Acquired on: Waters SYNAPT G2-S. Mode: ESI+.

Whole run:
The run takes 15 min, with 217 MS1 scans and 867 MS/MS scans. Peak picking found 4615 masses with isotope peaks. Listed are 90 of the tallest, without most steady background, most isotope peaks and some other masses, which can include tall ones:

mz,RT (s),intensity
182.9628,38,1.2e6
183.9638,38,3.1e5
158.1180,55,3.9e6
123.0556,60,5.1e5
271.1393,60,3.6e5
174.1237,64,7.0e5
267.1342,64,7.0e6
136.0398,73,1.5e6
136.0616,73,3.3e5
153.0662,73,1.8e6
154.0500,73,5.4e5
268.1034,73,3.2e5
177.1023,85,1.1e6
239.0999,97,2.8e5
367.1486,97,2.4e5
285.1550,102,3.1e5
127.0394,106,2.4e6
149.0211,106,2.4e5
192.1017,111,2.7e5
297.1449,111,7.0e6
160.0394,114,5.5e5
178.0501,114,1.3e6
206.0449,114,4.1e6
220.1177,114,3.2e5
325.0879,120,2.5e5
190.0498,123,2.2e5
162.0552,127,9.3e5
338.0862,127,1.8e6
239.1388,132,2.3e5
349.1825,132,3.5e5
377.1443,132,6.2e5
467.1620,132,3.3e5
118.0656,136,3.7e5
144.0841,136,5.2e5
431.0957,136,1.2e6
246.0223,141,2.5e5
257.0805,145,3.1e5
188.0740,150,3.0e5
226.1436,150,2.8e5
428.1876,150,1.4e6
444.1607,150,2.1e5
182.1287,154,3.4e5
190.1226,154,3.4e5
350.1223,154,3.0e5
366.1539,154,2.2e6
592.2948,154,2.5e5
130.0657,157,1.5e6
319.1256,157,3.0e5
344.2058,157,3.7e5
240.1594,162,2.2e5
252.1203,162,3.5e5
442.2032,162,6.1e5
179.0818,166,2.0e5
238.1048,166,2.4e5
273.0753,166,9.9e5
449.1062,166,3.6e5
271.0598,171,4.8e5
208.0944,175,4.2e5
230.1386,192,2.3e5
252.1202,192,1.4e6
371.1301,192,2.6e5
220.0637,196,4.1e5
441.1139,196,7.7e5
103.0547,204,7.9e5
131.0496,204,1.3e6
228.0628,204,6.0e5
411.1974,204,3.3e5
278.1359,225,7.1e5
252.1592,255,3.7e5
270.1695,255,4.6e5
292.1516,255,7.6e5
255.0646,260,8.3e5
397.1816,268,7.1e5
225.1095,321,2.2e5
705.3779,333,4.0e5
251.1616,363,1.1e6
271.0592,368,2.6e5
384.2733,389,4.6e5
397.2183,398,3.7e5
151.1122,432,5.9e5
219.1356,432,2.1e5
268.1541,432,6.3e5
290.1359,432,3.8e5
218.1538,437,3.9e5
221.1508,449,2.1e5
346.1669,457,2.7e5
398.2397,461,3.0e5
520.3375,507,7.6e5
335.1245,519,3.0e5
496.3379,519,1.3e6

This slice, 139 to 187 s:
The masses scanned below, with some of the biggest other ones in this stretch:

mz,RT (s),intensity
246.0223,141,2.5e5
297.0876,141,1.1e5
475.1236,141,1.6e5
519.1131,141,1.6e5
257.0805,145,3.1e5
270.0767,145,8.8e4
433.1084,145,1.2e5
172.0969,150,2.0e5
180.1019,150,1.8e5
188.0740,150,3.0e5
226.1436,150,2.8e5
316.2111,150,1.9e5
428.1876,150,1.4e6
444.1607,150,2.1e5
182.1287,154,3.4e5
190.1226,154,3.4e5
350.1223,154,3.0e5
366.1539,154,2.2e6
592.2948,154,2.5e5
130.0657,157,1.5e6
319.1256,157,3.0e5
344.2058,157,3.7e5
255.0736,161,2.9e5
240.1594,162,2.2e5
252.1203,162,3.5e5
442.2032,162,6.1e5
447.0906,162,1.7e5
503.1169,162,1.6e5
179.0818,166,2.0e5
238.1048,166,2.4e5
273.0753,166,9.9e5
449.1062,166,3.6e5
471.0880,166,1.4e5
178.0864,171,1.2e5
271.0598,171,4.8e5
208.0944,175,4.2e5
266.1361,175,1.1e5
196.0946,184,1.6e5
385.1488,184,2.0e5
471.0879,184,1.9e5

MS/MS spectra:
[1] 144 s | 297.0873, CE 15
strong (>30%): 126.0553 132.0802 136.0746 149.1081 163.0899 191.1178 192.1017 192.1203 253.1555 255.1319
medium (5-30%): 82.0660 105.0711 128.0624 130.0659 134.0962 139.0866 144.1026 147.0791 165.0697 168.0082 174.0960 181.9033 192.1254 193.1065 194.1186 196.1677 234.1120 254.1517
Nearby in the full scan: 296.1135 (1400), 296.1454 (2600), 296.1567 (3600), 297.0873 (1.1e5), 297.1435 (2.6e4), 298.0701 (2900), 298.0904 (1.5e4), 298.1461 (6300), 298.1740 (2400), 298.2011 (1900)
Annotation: Small ions: 130.0659 C9H8N+, 82.0660 C5H8N+.

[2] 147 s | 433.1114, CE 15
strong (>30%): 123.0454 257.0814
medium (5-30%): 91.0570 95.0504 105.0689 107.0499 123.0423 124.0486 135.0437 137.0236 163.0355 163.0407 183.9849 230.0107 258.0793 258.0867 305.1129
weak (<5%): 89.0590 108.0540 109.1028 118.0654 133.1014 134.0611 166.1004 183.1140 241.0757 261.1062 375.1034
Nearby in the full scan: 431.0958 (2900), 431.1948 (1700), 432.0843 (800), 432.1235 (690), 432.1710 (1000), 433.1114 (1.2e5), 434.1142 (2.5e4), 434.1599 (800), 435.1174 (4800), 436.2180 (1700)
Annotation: Best ion formula, uncertain: C21H21O10+.
Fragment ions:
89.0590 = C4H9O2+
95.0504 = C6H7O+
105.0689 = C8H9+
107.0499 = C7H7O+
109.1028 = C8H13+
123.0454 = C7H7O2+
135.0437 = C8H7O2+
137.0236 = C7H5O3+
257.0814 = C15H13O4+ (C6H8O6 lost)

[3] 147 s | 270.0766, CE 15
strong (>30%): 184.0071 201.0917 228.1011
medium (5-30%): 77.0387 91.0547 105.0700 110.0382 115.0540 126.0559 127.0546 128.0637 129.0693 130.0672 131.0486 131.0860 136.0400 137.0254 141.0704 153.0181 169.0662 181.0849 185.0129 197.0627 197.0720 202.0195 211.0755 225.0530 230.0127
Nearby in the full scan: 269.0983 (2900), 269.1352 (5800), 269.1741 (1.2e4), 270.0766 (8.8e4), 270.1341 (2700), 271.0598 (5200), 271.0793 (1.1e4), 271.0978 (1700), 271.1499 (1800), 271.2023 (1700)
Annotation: Small ions: 141.0704 C11H9+, 131.0860 C10H11+, 127.0546 C10H7+, 105.0700 C8H9+, 91.0547 C7H7+, 77.0387 C6H5+.

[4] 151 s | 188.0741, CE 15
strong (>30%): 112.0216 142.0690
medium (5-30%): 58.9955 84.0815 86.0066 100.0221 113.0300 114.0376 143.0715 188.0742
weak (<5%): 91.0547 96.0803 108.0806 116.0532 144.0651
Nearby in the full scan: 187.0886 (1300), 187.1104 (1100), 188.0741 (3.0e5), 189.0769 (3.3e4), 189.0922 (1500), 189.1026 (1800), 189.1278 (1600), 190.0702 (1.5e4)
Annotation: Ion C8H14NO2S+, likely [M+H]+ of C8H13NO2S; structure open. Likely class: Carboxylic acids and derivatives.
Structure candidates for C8H13NO2S [M+H]+, most likely first:
2-butan-2-yl-4,5-dihydro-1,3-thiazole-4-carboxylic acid, CCC(C)C1=NC(C(=O)O)CS1 (45%)
CCCCC1=NC(C(=O)O)CS1 (in silico) (5%)
CCC1(C)C=NC(C(=O)O)CS1 (in silico) (3%)
not listed (47%)
Fragment ions:
58.9955 = C2H3S+ (C6H11NO2 lost)
84.0815 = C5H10N+ (C3H4O2S lost)
86.0066 = C3H4NS+ (C5H10O2 lost)
96.0803 = C6H10N+ (C2H4O2S lost)
100.0221 = C4H6NS+ (C4H8O2 lost)
108.0806 = C7H10N+ (CH4O2S lost)
112.0216 = C5H6NS+ (C3H8O2 lost)
114.0376 = C5H8NS+ (C3H6O2 lost)
142.0690 = C7H12NS+ (CH2O2 lost)
188.0742 = C8H14NO2S+ precursor

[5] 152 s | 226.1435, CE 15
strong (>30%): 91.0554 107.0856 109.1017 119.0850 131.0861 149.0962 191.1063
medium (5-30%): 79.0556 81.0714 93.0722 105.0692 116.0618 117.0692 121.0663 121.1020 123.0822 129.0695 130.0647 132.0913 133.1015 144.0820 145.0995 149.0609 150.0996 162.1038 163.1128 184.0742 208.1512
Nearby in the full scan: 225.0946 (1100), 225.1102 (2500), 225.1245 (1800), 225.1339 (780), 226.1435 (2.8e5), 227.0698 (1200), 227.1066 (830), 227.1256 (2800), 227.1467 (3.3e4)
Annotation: Best ion formula, uncertain: C12H20NO3+.
Fragment ions:
79.0556 = C6H7+ (C6H13NO3 lost)
81.0714 = C6H9+ (C6H11NO3 lost)
91.0554 = C7H7+ (C5H13NO3 lost)
105.0692 = C8H9+ (C4H11NO3 lost)
107.0856 = C8H11+ (C4H9NO3 lost)
109.1017 = C8H13+ (C4H7NO3 lost)
117.0692 = C9H9+
119.0850 = C9H11+ (C3H9NO3 lost)
121.0663 = C8H9O+ (C4H11NO2 lost)
121.1020 = C9H13+ (C3H7NO3 lost)
129.0695 = C10H9+
131.0861 = C10H11+
133.1015 = C10H13+ (C2H7NO3 lost)
149.0609 = C9H9O2+
149.0962 = C10H13O+ (C2H7NO2 lost)
163.1128 = C11H15O+ (CH5NO2 lost)
191.1063 = C12H15O2+ (H2O + NH3 lost)

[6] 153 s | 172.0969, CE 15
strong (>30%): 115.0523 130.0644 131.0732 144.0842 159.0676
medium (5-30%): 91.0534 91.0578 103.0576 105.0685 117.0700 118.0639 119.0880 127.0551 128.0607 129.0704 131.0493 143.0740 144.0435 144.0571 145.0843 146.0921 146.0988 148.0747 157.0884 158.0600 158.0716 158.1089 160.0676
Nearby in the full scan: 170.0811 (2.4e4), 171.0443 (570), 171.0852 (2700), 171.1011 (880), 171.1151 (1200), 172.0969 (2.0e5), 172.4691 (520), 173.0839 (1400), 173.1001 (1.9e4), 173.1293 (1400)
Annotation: Best ion formula, uncertain: C8H14NO3+. Some main peaks are unassigned, so the spectrum may be mixed.

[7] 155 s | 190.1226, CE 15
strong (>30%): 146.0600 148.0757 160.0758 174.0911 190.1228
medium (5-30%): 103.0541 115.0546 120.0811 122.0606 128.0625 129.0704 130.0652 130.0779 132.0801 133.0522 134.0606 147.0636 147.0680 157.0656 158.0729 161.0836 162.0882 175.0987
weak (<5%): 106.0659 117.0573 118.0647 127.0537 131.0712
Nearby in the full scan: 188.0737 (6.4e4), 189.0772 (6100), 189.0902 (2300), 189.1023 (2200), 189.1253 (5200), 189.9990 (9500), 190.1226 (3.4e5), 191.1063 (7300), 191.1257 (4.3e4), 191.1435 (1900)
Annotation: Ion C12H16NO+, likely [M+H]+ of C12H15NO; structure open.
Fragment ions:
103.0541 = C8H7+ (C4H9NO lost)
106.0659 = C7H8N+ (C5H8O lost)
115.0546 = C9H7+ (C3H9NO lost)
118.0647 = C8H8N+ (C4H8O lost)
120.0811 = C8H10N+ (C4H6O lost)
122.0606 = C7H8NO+ (C5H8 lost)
127.0537 = C10H7+
129.0704 = C10H9+ (C2H7NO lost)
130.0652 = C9H8N+ (C3H8O lost)
132.0801 = C9H10N+ (C3H6O lost)
134.0606 = C8H8NO+ (C4H8 lost)
146.0600 = C9H8NO+ (C3H8 lost)
148.0757 = C9H10NO+ (C3H6 lost)
160.0758 = C10H10NO+ (C2H6 lost)
174.0911 = C11H12NO+ (CH4 lost)
190.1228 = C12H16NO+ precursor

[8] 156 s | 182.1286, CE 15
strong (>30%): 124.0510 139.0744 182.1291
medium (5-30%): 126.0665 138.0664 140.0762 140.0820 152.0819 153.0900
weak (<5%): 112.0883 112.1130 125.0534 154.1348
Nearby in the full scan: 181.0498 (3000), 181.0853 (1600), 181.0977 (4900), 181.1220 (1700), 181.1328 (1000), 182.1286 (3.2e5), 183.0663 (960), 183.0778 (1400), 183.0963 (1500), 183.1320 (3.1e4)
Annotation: Ion C9H16N3O+, likely [M+H]+ of C9H15N3O; structure open.
Fragment ions:
124.0510 = C5H6N3O+ (C4H10 lost)
126.0665 = C5H8N3O+ (C4H8 lost)
138.0664 = C6H8N3O+ (C3H8 lost)
140.0820 = C6H10N3O+ (C3H6 lost)
152.0819 = C7H10N3O+ (C2H6 lost)
182.1291 = C9H16N3O+ precursor

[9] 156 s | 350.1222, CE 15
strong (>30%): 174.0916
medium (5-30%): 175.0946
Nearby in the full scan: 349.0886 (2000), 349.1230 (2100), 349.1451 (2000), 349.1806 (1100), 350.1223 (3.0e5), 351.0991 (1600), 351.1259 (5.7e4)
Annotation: Ion C17H20NO7+, likely [M+H]+ of C17H19NO7; structure open.
Fragment ions:
174.0916 = C11H12NO+ (C6H8O6 lost)

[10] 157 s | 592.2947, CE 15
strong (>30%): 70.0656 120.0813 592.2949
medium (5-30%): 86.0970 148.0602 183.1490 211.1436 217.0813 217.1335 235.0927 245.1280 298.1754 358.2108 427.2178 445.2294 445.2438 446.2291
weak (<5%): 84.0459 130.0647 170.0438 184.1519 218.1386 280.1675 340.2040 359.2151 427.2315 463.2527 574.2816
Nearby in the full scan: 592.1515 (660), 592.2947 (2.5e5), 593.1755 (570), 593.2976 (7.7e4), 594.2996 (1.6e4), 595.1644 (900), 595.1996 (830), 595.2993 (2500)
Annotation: Ion C28H42N5O9+, likely [M+H]+ of C28H41N5O9; structure open. Likely class: Polypeptides.
Fragment ions:
70.0656 = C4H8N+
84.0459 = C4H6NO+
86.0970 = C5H12N+
120.0813 = C8H10N+
130.0647 = C9H8N+
148.0602 = C5H10NO4+
183.1490 = C10H19N2O+
211.1436 = C11H19N2O2+
217.0813 = C8H13N2O5+
217.1335 = C13H17N2O+
235.0927 = C8H15N2O6+
245.1280 = C14H17N2O2+
298.1754 = C14H24N3O4+
427.2178 = C19H31N4O7+ (C9H11NO2 lost)
446.2291 = C23H32N3O6+ (C5H10N2O3 lost)
592.2949 = C28H42N5O9+ precursor

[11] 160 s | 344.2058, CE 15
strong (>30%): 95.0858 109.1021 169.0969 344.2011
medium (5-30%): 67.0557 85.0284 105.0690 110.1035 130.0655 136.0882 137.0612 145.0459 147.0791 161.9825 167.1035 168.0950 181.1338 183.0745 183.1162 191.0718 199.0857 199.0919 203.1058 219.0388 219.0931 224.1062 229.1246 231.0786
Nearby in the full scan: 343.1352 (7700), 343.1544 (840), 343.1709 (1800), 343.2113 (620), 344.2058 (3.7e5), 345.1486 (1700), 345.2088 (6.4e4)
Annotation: Small ions: 130.0655 C9H8N+, 109.1021 C8H13+, 95.0858 C7H11+, 85.0284 C4H5O2+, 67.0557 C5H7+.

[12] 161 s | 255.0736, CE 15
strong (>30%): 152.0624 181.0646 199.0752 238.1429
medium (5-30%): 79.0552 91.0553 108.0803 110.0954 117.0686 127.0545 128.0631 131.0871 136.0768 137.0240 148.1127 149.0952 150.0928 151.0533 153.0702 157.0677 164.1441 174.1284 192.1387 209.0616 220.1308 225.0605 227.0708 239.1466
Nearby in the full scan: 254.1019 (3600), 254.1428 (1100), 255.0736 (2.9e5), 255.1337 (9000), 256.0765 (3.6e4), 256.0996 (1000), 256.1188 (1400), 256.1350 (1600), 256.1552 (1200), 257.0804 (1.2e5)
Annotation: Small ions: 136.0768 C8H10NO+, 127.0545 C10H7+, 91.0553 C7H7+, 79.0552 C6H7+.

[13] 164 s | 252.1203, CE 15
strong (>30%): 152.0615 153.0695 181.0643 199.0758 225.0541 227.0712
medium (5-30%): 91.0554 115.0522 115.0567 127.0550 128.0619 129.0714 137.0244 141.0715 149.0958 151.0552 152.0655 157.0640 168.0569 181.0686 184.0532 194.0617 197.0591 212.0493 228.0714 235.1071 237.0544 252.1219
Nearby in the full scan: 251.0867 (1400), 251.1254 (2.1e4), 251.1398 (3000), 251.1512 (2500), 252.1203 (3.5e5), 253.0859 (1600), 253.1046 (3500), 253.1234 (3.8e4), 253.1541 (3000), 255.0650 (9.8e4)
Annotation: Unknown.

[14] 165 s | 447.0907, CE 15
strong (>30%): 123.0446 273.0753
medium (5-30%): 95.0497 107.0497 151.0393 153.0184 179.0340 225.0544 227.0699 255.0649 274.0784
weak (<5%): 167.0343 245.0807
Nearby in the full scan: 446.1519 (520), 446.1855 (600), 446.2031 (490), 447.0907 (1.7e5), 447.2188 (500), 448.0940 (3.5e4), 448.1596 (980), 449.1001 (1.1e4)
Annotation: Best ion formula, uncertain: C21H19O11+.
Fragment ions:
95.0497 = C6H7O+
107.0497 = C7H7O+
123.0446 = C7H7O2+
151.0393 = C8H7O3+
153.0184 = C7H5O4+
179.0340 = C9H7O4+
225.0544 = C14H9O3+
227.0699 = C14H11O3+
255.0649 = C15H11O4+ (C6H8O7 lost)
273.0753 = C15H13O5+ (C6H6O6 lost)

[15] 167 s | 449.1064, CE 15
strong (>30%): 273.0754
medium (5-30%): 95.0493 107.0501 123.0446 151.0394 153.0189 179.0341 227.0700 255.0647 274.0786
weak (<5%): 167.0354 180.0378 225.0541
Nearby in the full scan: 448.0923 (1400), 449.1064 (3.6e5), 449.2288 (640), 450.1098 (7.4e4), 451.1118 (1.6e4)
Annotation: Composition C21H21O11+; not identified further.
Fragment ions:
95.0493 = C6H7O+
107.0501 = C7H7O+
123.0446 = C7H7O2+
151.0394 = C8H7O3+
153.0189 = C7H5O4+
179.0341 = C9H7O4+
227.0700 = C14H11O3+
255.0647 = C15H11O4+ (C6H10O7 lost)
273.0754 = C15H13O5+ (C6H8O6 lost)

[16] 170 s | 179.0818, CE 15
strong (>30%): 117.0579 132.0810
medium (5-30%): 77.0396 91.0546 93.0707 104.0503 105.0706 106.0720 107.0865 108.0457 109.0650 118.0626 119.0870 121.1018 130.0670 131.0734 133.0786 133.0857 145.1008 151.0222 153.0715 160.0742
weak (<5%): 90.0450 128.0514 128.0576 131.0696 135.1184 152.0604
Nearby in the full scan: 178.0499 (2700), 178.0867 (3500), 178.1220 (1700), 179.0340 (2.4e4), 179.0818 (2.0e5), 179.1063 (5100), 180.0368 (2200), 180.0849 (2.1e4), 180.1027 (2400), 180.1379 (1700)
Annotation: Best ion formula, uncertain: C9H11N2O2+.

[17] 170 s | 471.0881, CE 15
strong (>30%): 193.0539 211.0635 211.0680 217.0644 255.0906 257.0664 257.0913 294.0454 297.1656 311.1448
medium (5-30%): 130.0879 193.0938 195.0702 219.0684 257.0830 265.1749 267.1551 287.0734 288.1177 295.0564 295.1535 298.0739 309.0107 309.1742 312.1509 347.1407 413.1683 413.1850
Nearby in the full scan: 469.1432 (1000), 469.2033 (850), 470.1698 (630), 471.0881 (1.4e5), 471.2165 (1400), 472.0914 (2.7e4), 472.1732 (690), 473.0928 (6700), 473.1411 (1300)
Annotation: Best ion formula, uncertain: C21H20NaO11+. Another ion of the same compound would help confirm this. Some main peaks are unassigned, so the spectrum may be mixed.

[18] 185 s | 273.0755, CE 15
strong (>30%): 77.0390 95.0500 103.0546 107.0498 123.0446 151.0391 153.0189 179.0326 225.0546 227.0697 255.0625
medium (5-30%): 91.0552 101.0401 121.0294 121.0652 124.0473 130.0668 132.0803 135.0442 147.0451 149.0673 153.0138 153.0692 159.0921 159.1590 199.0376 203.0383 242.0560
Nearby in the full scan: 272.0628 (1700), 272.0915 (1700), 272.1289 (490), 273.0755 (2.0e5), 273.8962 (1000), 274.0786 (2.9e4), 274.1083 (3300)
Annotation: [M+H]+ of C15H12O5; a weak lead is BIDD:ER0071, O=C1c2c(O)cc(O)cc2OCC1c1ccc(O)cc1 or something close to it.
Structure candidates for C15H12O5 [M+H]+, most likely first:
BIDD:ER0071, O=C1c2c(O)cc(O)cc2OCC1c1ccc(O)cc1 (39%)
6-Hydroxydihydrodaidzein, O=C1c2cc(O)c(O)cc2OCC1c1ccc(O)cc1 (10%)
8-Hydroxydihydrodaidzein, O=C1c2ccc(O)c(O)c2OCC1c1ccc(O)cc1 (6%)
not listed (45%)
Fragment ions:
77.0390 = C6H5+ (C9H8O5 lost)
91.0552 = C7H7+ (C8H6O5 lost)
95.0500 = C6H7O+ (C9H6O4 lost)
101.0401 = C8H5+ (C7H8O5 lost)
103.0546 = C8H7+ (C7H6O5 lost)
107.0498 = C7H7O+ (C8H6O4 lost)
121.0294 = C7H5O2+ (C8H8O3 lost)
121.0652 = C8H9O+ (C7H4O4 lost)
123.0446 = C7H7O2+ (C8H6O3 lost)
135.0442 = C8H7O2+ (C7H6O3 lost)
147.0451 = C9H7O2+ (C6H6O3 lost)
151.0391 = C8H7O3+ (C7H6O2 lost)
153.0189 = C7H5O4+ (C8H8O lost)
153.0692 = C12H9+ (C3H4O5 lost)
179.0326 = C9H7O4+ (C6H6O lost)
199.0376 = C12H7O3+ (C3H6O2 lost)
225.0546 = C14H9O3+ (CH4O2 lost)
227.0697 = C14H11O3+ (CH2O2 lost)

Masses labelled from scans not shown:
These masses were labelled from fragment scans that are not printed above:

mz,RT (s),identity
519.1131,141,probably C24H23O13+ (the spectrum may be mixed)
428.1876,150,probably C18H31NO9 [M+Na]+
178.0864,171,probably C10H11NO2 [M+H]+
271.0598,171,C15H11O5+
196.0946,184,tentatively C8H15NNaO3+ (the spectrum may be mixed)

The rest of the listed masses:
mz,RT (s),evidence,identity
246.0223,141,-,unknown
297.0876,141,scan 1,unknown
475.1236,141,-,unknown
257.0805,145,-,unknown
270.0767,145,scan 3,unknown
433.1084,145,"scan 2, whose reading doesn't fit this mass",unknown
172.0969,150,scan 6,tentatively C8H14NO3+ (the spectrum may be mixed)
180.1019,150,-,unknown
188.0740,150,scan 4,probably C8H13NO2S [M+H]+
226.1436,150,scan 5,tentatively C12H20NO3+
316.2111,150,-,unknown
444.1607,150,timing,probably [M+K]+ of the molecule that gives 428.1876 (C18H31NO9)
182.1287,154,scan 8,probably C9H15N3O [M+H]+
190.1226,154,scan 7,probably C12H15NO [M+H]+
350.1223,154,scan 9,probably C17H19NO7 [M+H]+
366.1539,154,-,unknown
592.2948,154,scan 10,probably C28H41N5O9 [M+H]+
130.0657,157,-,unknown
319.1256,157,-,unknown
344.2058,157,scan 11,unknown
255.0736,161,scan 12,unknown
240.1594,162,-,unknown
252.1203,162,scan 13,unknown
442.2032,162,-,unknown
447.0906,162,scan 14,tentatively C21H19O11+
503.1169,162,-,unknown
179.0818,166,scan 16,tentatively C9H11N2O2+
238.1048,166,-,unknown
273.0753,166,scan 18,"tentatively BIDD:ER0071 or an isomer, C15H12O5 [M+H]+"
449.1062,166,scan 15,C21H21O11+
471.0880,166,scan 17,tentatively C21H20NaO11+ (the spectrum may be mixed)
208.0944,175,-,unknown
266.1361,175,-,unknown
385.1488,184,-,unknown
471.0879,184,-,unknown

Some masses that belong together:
- At 150 s, 2 masses probably come from one molecule, C18H31NO9: 428.1876 [M+Na]+ and 444.1607 [M+K]+.